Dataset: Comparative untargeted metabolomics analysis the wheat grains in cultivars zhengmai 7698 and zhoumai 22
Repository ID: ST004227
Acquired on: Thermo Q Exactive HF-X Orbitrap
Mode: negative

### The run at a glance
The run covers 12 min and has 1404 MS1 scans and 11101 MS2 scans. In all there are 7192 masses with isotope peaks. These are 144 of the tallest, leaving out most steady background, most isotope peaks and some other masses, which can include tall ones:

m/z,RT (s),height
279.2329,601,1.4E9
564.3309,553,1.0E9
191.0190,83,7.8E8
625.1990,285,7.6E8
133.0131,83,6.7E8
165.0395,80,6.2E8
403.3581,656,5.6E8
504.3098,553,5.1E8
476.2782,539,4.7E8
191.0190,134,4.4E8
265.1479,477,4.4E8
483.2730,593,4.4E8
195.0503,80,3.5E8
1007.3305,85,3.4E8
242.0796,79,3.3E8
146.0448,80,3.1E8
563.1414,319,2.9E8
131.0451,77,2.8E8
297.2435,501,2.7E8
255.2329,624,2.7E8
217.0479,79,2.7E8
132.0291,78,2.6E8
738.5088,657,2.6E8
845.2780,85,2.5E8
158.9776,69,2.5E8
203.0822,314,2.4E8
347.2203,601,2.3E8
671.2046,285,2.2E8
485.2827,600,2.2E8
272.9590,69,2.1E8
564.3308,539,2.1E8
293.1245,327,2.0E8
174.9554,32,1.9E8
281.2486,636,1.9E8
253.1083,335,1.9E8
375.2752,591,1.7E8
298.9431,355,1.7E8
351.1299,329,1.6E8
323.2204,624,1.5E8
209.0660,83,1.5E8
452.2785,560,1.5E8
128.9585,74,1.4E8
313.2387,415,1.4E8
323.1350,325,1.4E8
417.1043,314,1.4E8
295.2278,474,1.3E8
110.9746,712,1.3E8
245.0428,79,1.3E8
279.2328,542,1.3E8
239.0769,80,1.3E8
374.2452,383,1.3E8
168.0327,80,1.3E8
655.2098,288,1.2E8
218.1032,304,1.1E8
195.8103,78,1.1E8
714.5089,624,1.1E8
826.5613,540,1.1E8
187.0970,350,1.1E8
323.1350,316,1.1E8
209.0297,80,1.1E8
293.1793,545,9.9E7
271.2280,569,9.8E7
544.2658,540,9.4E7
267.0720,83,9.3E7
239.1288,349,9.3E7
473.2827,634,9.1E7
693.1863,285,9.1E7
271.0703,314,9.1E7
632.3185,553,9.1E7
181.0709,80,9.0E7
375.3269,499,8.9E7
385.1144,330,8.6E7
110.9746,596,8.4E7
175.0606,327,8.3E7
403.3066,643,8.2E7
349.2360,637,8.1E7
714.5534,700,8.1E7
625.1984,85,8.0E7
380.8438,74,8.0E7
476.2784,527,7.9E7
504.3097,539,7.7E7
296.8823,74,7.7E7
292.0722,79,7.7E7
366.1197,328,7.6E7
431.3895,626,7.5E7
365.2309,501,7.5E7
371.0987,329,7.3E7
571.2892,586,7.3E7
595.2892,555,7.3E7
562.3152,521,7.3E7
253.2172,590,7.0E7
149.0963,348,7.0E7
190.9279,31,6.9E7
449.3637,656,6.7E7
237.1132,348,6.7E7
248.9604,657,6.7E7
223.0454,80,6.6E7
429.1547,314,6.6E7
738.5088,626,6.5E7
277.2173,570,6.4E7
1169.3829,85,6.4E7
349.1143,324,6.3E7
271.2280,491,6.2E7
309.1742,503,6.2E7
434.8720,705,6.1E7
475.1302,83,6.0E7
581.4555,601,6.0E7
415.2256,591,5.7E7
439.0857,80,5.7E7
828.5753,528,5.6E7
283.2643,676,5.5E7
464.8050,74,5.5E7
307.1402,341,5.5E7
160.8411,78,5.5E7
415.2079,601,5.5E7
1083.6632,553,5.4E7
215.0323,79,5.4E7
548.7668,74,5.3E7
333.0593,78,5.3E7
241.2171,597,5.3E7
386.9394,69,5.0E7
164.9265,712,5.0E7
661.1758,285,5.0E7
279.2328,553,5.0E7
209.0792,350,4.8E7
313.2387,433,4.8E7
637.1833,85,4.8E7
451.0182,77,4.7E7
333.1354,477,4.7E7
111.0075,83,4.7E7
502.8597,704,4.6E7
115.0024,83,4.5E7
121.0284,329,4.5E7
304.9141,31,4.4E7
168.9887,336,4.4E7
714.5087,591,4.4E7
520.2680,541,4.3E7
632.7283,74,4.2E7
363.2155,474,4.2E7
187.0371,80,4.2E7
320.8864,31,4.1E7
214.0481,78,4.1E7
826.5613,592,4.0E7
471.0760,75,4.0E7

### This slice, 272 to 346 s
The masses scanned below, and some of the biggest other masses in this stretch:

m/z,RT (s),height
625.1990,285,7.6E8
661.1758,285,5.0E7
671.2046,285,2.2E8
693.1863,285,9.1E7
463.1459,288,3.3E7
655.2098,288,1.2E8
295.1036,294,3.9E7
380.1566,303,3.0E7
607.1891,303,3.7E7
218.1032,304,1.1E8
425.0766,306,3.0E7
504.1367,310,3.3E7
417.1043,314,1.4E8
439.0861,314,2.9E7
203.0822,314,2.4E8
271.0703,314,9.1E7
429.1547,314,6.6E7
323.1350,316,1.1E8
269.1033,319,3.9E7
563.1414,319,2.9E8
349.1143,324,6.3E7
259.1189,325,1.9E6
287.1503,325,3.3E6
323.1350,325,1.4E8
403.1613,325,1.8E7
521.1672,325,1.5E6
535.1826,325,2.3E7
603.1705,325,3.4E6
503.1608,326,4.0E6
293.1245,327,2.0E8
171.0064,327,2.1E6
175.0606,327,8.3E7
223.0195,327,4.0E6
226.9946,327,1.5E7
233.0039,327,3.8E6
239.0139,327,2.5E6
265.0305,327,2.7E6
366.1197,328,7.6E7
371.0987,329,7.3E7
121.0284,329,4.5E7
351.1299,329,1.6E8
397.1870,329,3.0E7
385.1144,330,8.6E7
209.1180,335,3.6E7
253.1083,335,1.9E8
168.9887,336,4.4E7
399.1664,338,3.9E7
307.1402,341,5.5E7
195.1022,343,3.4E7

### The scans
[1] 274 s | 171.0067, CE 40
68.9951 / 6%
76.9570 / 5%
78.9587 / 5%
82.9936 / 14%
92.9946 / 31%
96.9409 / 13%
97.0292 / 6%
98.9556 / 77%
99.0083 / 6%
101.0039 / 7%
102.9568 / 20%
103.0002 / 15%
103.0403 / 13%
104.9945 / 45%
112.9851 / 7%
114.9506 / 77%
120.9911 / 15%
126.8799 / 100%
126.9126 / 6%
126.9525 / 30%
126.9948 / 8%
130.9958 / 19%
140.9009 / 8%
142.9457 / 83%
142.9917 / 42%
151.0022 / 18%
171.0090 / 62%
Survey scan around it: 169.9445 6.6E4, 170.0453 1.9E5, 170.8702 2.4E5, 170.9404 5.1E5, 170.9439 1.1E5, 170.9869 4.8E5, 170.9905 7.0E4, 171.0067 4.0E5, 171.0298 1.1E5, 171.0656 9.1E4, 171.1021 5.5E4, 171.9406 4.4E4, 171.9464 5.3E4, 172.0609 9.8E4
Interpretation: Not annotated. The spectrum may be mixed.

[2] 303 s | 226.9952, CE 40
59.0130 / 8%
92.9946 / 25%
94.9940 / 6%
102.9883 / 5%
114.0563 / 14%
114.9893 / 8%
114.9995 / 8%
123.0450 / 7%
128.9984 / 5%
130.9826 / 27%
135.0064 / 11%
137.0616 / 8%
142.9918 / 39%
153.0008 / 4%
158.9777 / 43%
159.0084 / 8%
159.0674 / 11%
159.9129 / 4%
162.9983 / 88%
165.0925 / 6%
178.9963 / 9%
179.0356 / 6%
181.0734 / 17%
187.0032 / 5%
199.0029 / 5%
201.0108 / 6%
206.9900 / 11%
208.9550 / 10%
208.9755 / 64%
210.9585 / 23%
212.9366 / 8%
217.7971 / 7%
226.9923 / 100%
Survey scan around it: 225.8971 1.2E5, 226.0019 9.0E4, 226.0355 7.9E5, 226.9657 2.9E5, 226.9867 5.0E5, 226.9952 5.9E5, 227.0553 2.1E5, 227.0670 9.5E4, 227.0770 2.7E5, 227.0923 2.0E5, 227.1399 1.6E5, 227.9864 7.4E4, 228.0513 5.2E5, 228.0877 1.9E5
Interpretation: Ion formula C5H2F7O2-; adduct and structure open. The spectrum may be mixed.

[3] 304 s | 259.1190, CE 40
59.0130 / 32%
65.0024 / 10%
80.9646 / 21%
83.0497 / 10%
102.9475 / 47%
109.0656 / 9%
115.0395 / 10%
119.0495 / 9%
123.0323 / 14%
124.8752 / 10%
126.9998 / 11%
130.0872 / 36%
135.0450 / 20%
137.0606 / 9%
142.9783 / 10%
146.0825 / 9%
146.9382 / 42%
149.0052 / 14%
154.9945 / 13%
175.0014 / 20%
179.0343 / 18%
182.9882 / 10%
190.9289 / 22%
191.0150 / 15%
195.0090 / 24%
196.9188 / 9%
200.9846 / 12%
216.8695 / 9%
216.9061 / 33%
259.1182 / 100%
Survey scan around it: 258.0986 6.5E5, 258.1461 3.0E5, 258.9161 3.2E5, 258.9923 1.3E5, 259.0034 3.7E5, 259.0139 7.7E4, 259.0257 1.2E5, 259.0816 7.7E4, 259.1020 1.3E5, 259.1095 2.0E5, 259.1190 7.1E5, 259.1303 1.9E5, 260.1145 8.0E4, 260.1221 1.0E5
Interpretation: Best ion formula, uncertain: C12H19O6-. A better scan would help confirm this. Some main peaks are unassigned, so the spectrum may be mixed. The spectrum may be mixed.

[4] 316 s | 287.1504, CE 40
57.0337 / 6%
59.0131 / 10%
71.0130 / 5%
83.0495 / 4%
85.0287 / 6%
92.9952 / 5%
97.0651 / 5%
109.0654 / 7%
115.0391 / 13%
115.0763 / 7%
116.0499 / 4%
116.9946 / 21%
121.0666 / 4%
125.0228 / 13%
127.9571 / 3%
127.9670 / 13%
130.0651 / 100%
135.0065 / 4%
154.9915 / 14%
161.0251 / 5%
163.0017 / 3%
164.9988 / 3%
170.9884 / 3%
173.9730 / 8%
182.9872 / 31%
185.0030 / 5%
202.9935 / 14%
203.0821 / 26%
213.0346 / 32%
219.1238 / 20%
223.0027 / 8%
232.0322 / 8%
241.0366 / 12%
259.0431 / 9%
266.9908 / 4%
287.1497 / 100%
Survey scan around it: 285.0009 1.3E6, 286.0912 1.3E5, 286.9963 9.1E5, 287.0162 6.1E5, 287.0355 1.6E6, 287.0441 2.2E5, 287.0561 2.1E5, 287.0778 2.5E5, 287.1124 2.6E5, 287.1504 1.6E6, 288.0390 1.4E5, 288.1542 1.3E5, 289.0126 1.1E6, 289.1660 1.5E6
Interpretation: Unknown. The spectrum may be mixed.

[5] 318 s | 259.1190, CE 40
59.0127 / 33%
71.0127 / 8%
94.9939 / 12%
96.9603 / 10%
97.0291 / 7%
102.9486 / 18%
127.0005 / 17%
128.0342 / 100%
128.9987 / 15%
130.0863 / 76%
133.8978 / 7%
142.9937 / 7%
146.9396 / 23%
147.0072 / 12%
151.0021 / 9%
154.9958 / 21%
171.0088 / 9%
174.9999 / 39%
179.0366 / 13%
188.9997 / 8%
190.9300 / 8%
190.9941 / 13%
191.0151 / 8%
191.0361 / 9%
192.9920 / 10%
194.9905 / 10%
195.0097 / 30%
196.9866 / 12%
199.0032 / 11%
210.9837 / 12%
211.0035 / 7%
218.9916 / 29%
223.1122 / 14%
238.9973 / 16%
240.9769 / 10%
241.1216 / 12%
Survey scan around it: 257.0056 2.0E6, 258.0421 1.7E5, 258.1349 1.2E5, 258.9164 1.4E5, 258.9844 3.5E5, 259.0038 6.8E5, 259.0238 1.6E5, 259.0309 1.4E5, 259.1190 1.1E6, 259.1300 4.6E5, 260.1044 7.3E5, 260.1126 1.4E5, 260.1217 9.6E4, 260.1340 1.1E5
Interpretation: Not annotated. The spectrum may be mixed.

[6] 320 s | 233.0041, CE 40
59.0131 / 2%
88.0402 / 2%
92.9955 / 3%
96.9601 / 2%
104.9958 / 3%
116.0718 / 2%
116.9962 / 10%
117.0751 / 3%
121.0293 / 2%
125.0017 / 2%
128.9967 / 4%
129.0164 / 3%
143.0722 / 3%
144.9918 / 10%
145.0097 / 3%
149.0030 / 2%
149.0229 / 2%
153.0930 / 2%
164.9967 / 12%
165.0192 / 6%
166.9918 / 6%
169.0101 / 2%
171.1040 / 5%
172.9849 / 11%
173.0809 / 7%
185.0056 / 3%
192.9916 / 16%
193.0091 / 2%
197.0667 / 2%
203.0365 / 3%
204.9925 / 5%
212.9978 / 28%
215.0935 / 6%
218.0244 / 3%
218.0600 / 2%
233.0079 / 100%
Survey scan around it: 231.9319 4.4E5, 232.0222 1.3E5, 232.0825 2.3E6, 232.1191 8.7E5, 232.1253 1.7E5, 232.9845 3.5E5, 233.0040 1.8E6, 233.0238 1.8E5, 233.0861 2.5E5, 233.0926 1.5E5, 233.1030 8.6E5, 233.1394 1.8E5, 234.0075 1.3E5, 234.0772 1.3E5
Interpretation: Unassigned. The spectrum may be mixed.

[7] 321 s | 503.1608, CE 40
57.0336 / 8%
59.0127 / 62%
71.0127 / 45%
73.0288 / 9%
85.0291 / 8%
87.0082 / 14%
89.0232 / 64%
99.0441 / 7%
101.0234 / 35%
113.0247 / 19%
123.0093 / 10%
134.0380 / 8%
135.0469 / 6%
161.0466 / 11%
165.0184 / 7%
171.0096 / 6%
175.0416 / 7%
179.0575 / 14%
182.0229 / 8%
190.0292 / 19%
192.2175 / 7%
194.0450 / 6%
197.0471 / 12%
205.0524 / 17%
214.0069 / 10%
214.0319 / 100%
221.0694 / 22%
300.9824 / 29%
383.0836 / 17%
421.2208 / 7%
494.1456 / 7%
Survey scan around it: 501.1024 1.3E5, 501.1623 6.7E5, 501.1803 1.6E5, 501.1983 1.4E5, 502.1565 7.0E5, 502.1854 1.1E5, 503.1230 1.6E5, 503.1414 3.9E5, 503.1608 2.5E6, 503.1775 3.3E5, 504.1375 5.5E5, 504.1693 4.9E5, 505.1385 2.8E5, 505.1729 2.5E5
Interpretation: C18H31O16-; most likely C18H32O16 as [M-H]-. No structure assigned. Likely class: Organooxygen compounds.
Fragment ions:
- 57.0336: C3H5O-
- 59.0127: C2H3O2-
- 71.0127: C3H3O2-
- 73.0288: C3H5O2-
- 85.0291: C4H5O2-
- 87.0082: C3H3O3-
- 89.0232: C3H5O3-
- 99.0441: C5H7O2-
- 101.0234: C4H5O3-
- 165.0184: C8H5O4-

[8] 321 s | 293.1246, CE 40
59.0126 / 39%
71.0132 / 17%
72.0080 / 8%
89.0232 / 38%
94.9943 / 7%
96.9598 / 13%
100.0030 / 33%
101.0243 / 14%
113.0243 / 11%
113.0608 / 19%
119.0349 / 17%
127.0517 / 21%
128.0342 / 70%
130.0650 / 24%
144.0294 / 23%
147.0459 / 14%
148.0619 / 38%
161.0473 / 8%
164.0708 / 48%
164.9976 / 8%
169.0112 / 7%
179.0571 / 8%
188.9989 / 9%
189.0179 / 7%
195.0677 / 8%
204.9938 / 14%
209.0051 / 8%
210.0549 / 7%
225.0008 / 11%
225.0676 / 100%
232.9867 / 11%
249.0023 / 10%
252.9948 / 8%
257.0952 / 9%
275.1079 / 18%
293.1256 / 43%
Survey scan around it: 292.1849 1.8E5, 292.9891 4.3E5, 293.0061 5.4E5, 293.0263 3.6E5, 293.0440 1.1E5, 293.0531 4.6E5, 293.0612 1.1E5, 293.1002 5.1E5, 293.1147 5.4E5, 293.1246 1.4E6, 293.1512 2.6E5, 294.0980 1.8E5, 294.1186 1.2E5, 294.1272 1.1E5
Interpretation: Best ion formula, uncertain: C12H21O8-. Some main peaks are unassigned, so the spectrum may be mixed. The spectrum may be mixed.

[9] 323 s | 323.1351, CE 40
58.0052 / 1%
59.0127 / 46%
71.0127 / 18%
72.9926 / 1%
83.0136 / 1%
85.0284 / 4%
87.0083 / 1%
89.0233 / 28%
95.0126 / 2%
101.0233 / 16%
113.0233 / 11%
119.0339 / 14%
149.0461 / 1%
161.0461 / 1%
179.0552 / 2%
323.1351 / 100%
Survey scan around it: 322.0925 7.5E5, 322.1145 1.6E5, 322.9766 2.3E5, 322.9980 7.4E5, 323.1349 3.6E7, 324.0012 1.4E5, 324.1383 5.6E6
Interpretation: Formula candidates: C13H23O9- 0.90. Under C13H23O9-: fragment formulas: 179.0552 C6H11O6-, 119.0339 C4H7O4-, 113.0233 C5H5O3-, 101.0233 C4H5O3-, 95.0126 C5H3O2-, 89.0233 C3H5O3-, 85.0284 C4H5O2-, 71.0127 C3H3O2-, 59.0127 C2H3O2-.

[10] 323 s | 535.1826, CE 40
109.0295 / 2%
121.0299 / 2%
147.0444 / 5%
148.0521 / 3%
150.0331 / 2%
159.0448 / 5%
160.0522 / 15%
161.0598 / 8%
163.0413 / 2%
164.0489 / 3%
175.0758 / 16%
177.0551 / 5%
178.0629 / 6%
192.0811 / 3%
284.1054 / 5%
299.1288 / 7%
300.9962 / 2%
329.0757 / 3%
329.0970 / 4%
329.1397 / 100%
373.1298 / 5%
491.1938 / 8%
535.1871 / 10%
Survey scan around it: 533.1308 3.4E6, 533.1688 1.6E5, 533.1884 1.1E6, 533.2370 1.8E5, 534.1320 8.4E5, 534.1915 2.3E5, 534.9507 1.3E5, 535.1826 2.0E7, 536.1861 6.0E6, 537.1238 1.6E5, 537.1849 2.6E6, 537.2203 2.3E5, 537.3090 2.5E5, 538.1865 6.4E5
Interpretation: Best ion formula, uncertain: C26H31O12-. This ion alone may not settle the call.

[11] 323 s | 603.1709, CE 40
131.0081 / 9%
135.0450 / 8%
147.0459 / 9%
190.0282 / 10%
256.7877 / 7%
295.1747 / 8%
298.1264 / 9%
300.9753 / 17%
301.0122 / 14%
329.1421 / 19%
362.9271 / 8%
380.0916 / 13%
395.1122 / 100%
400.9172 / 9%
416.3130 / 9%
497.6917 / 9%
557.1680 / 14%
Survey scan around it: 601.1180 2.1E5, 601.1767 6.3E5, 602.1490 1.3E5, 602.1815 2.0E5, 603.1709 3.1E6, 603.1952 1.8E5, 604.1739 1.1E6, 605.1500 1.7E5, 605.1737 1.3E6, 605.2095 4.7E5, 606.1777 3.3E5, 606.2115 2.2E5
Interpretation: Ion formula C27H32NaO14-; adduct and structure open. This ion alone may not settle the call.
Fragment ions:
- 135.0450: C8H7O2-
- 329.1421: C12H25O10-
- 395.1122: C22H19O7-

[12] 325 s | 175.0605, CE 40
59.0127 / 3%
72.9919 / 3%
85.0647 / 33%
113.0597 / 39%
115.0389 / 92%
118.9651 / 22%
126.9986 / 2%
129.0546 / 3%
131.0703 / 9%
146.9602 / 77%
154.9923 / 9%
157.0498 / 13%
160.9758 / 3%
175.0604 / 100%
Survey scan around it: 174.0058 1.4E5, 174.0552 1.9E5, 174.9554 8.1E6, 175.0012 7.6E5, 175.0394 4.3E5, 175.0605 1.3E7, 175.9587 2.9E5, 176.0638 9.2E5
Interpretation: Ion formula C7H11O5-; adduct and structure open.
Fragment ions:
- 85.0647: C5H9O-
- 113.0597: C6H9O2-
- 115.0389: C5H7O3-
- 131.0703: C6H11O3-
- 157.0498: C7H9O4-
- 175.0604: C7H11O5- precursor

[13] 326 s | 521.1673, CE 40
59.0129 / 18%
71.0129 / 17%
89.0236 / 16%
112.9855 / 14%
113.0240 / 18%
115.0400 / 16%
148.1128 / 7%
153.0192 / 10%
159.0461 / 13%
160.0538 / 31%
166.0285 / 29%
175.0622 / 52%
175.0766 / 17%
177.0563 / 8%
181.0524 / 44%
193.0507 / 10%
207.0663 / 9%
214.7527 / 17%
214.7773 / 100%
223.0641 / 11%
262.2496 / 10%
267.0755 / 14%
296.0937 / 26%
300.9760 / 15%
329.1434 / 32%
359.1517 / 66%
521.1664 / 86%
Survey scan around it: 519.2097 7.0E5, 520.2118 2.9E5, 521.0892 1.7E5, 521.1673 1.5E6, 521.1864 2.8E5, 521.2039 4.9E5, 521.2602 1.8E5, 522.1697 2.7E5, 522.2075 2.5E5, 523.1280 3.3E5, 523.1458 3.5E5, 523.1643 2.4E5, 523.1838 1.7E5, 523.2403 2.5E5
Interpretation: Unknown.

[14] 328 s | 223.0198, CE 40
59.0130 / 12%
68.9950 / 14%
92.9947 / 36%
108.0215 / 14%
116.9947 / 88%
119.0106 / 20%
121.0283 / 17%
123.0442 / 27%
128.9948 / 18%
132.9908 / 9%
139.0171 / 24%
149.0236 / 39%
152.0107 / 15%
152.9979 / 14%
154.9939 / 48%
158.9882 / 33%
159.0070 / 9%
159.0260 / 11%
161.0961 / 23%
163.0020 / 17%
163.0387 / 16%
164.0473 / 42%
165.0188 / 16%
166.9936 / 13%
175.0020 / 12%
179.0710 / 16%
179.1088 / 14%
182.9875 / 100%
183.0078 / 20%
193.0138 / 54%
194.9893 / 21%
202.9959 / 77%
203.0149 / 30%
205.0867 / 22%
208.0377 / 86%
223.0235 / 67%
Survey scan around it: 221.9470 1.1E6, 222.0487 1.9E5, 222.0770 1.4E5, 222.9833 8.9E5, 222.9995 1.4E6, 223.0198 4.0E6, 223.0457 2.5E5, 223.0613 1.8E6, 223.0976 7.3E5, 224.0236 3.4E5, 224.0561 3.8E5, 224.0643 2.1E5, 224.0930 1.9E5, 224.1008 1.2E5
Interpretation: Unassigned. The spectrum may be mixed.

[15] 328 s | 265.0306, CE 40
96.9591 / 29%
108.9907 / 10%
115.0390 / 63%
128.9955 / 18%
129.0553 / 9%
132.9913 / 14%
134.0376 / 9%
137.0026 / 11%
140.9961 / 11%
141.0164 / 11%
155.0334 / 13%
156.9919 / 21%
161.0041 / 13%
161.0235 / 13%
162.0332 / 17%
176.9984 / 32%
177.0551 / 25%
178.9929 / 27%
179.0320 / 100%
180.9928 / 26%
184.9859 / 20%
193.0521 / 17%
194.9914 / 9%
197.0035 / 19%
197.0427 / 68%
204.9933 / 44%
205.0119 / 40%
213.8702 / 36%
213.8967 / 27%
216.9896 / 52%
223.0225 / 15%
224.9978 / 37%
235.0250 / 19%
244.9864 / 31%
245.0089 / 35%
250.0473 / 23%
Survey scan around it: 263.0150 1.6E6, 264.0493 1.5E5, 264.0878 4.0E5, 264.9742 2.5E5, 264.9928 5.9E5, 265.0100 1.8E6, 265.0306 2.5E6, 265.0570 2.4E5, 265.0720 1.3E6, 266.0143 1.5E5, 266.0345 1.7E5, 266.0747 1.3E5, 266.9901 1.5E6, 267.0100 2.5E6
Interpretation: Not annotated. The spectrum may be mixed.

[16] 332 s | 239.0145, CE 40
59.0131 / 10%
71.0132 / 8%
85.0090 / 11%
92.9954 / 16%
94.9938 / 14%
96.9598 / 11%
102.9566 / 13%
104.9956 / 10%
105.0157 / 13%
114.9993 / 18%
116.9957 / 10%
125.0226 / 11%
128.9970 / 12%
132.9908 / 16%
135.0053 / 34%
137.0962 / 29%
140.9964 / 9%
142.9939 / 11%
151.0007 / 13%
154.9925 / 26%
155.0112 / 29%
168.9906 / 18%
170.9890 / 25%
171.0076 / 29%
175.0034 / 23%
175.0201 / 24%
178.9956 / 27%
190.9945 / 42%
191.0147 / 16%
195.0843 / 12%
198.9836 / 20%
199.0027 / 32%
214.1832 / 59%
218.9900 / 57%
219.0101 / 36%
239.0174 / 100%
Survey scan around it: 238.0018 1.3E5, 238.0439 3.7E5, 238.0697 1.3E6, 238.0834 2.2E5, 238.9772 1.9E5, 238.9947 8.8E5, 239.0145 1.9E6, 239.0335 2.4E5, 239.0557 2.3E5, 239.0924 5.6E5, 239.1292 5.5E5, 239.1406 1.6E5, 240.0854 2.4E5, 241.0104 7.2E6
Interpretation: Unknown. The spectrum may be mixed.

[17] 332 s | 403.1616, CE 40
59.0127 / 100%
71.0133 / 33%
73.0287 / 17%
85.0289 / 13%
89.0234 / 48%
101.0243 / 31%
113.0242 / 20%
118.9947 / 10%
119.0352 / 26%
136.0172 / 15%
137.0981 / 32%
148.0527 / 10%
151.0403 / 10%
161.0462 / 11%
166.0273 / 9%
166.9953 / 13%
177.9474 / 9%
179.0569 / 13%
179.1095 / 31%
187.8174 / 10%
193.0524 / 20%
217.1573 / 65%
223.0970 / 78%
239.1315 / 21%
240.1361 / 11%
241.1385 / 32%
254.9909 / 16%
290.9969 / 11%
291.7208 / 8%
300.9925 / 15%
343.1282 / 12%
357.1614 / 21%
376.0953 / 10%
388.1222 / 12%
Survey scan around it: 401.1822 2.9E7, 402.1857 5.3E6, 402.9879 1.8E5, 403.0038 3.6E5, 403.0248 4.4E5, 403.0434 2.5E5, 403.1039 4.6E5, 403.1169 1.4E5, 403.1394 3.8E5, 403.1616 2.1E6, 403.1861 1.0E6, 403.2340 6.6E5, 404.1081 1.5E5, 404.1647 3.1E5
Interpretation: Ion formula C18H27O10-; adduct and structure open. The spectrum may be mixed.

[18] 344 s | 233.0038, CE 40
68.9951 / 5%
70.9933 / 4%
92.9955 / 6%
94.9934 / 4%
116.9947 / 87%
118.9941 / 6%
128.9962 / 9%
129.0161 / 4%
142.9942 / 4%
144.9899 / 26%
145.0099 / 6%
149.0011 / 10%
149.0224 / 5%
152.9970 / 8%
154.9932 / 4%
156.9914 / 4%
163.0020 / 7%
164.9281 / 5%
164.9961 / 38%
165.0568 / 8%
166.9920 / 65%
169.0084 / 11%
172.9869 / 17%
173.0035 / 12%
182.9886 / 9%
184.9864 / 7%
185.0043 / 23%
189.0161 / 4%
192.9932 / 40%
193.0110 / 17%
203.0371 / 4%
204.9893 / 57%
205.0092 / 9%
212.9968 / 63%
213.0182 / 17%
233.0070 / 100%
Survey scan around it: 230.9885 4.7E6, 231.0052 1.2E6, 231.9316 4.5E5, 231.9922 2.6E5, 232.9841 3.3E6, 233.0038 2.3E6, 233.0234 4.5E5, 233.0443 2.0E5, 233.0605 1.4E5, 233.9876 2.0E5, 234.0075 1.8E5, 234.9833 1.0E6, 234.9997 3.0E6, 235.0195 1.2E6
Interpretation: Best ion formula, uncertain: C7H3F6O2-. This ion alone may not settle the call. The spectrum may be mixed.
Fragment ions:
- 68.9951: CF3-
- 70.9933: C3FO-
- 92.9955: C3F3-
- 116.9947: C5F3-
- 118.9941: C4HF2O2-
- 128.9962: C3HF4O-
- 156.9914: C4HF4O2-
- 212.9968: C7H2F5O2-

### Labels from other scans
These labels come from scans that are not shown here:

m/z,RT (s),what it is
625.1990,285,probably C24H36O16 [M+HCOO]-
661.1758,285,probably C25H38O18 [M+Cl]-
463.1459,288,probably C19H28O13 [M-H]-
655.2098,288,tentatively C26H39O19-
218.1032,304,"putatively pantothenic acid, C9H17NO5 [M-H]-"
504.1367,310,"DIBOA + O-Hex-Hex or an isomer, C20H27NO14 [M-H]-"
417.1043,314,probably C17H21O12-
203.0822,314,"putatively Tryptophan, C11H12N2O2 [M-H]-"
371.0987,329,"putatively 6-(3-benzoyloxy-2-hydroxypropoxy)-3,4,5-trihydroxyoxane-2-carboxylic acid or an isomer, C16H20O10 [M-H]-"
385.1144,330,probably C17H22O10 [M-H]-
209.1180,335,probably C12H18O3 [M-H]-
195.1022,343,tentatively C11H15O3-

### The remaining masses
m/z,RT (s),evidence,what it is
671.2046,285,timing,probably [M+HCOO]- of the molecule that gives 661.1758 (C25H38O18)
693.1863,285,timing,probably [M+HCOO+HCOONa]- of the molecule that gives 625.1990 (C24H36O16)
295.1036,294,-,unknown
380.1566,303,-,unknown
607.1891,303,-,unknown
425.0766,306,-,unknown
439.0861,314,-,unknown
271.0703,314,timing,probably [M-H+HCOONa]- of the molecule that gives 203.0822 (putatively Tryptophan)
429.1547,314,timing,probably [2M+Na-2H]- of the molecule that gives 203.0822 (putatively Tryptophan)
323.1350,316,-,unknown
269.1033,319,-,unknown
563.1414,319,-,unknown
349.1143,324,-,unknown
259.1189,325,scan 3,tentatively C12H19O6- (the spectrum may be mixed)
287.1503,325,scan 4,unknown
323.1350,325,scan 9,unknown
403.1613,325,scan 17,probably C18H27O10- (the spectrum may be mixed)
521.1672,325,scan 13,unknown
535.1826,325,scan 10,tentatively C26H31O12-
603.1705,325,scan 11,probably C27H32NaO14-
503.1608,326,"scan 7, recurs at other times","probably C18H32O16 [M-H]- (perhaps background, or a peak's tail)"
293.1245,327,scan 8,tentatively C12H21O8- (the spectrum may be mixed)
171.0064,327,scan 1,unknown
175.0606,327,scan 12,C7H11O5-
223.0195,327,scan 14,unknown
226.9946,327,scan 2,probably C5H2F7O2- (the spectrum may be mixed)
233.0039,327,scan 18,tentatively C7H3F6O2- (the spectrum may be mixed)
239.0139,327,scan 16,unknown
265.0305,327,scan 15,unknown
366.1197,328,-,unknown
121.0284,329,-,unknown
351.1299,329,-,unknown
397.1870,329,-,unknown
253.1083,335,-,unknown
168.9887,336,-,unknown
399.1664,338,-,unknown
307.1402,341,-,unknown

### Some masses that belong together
- At 285 s, 2 masses probably come from one molecule, C24H36O16: 625.1990 [M+HCOO]- and 693.1863 [M+HCOO+HCOONa]-.
- At 285 s, 2 masses probably come from one molecule, C25H38O18: 661.1758 [M+Cl]- and 671.2046 [M+HCOO]-.
- At 314 s, 3 masses probably come from one molecule, putatively Tryptophan (C11H12N2O2): 203.0822 [M-H]-, 271.0703 [M-H+HCOONa]- and 429.1547 [2M+Na-2H]-.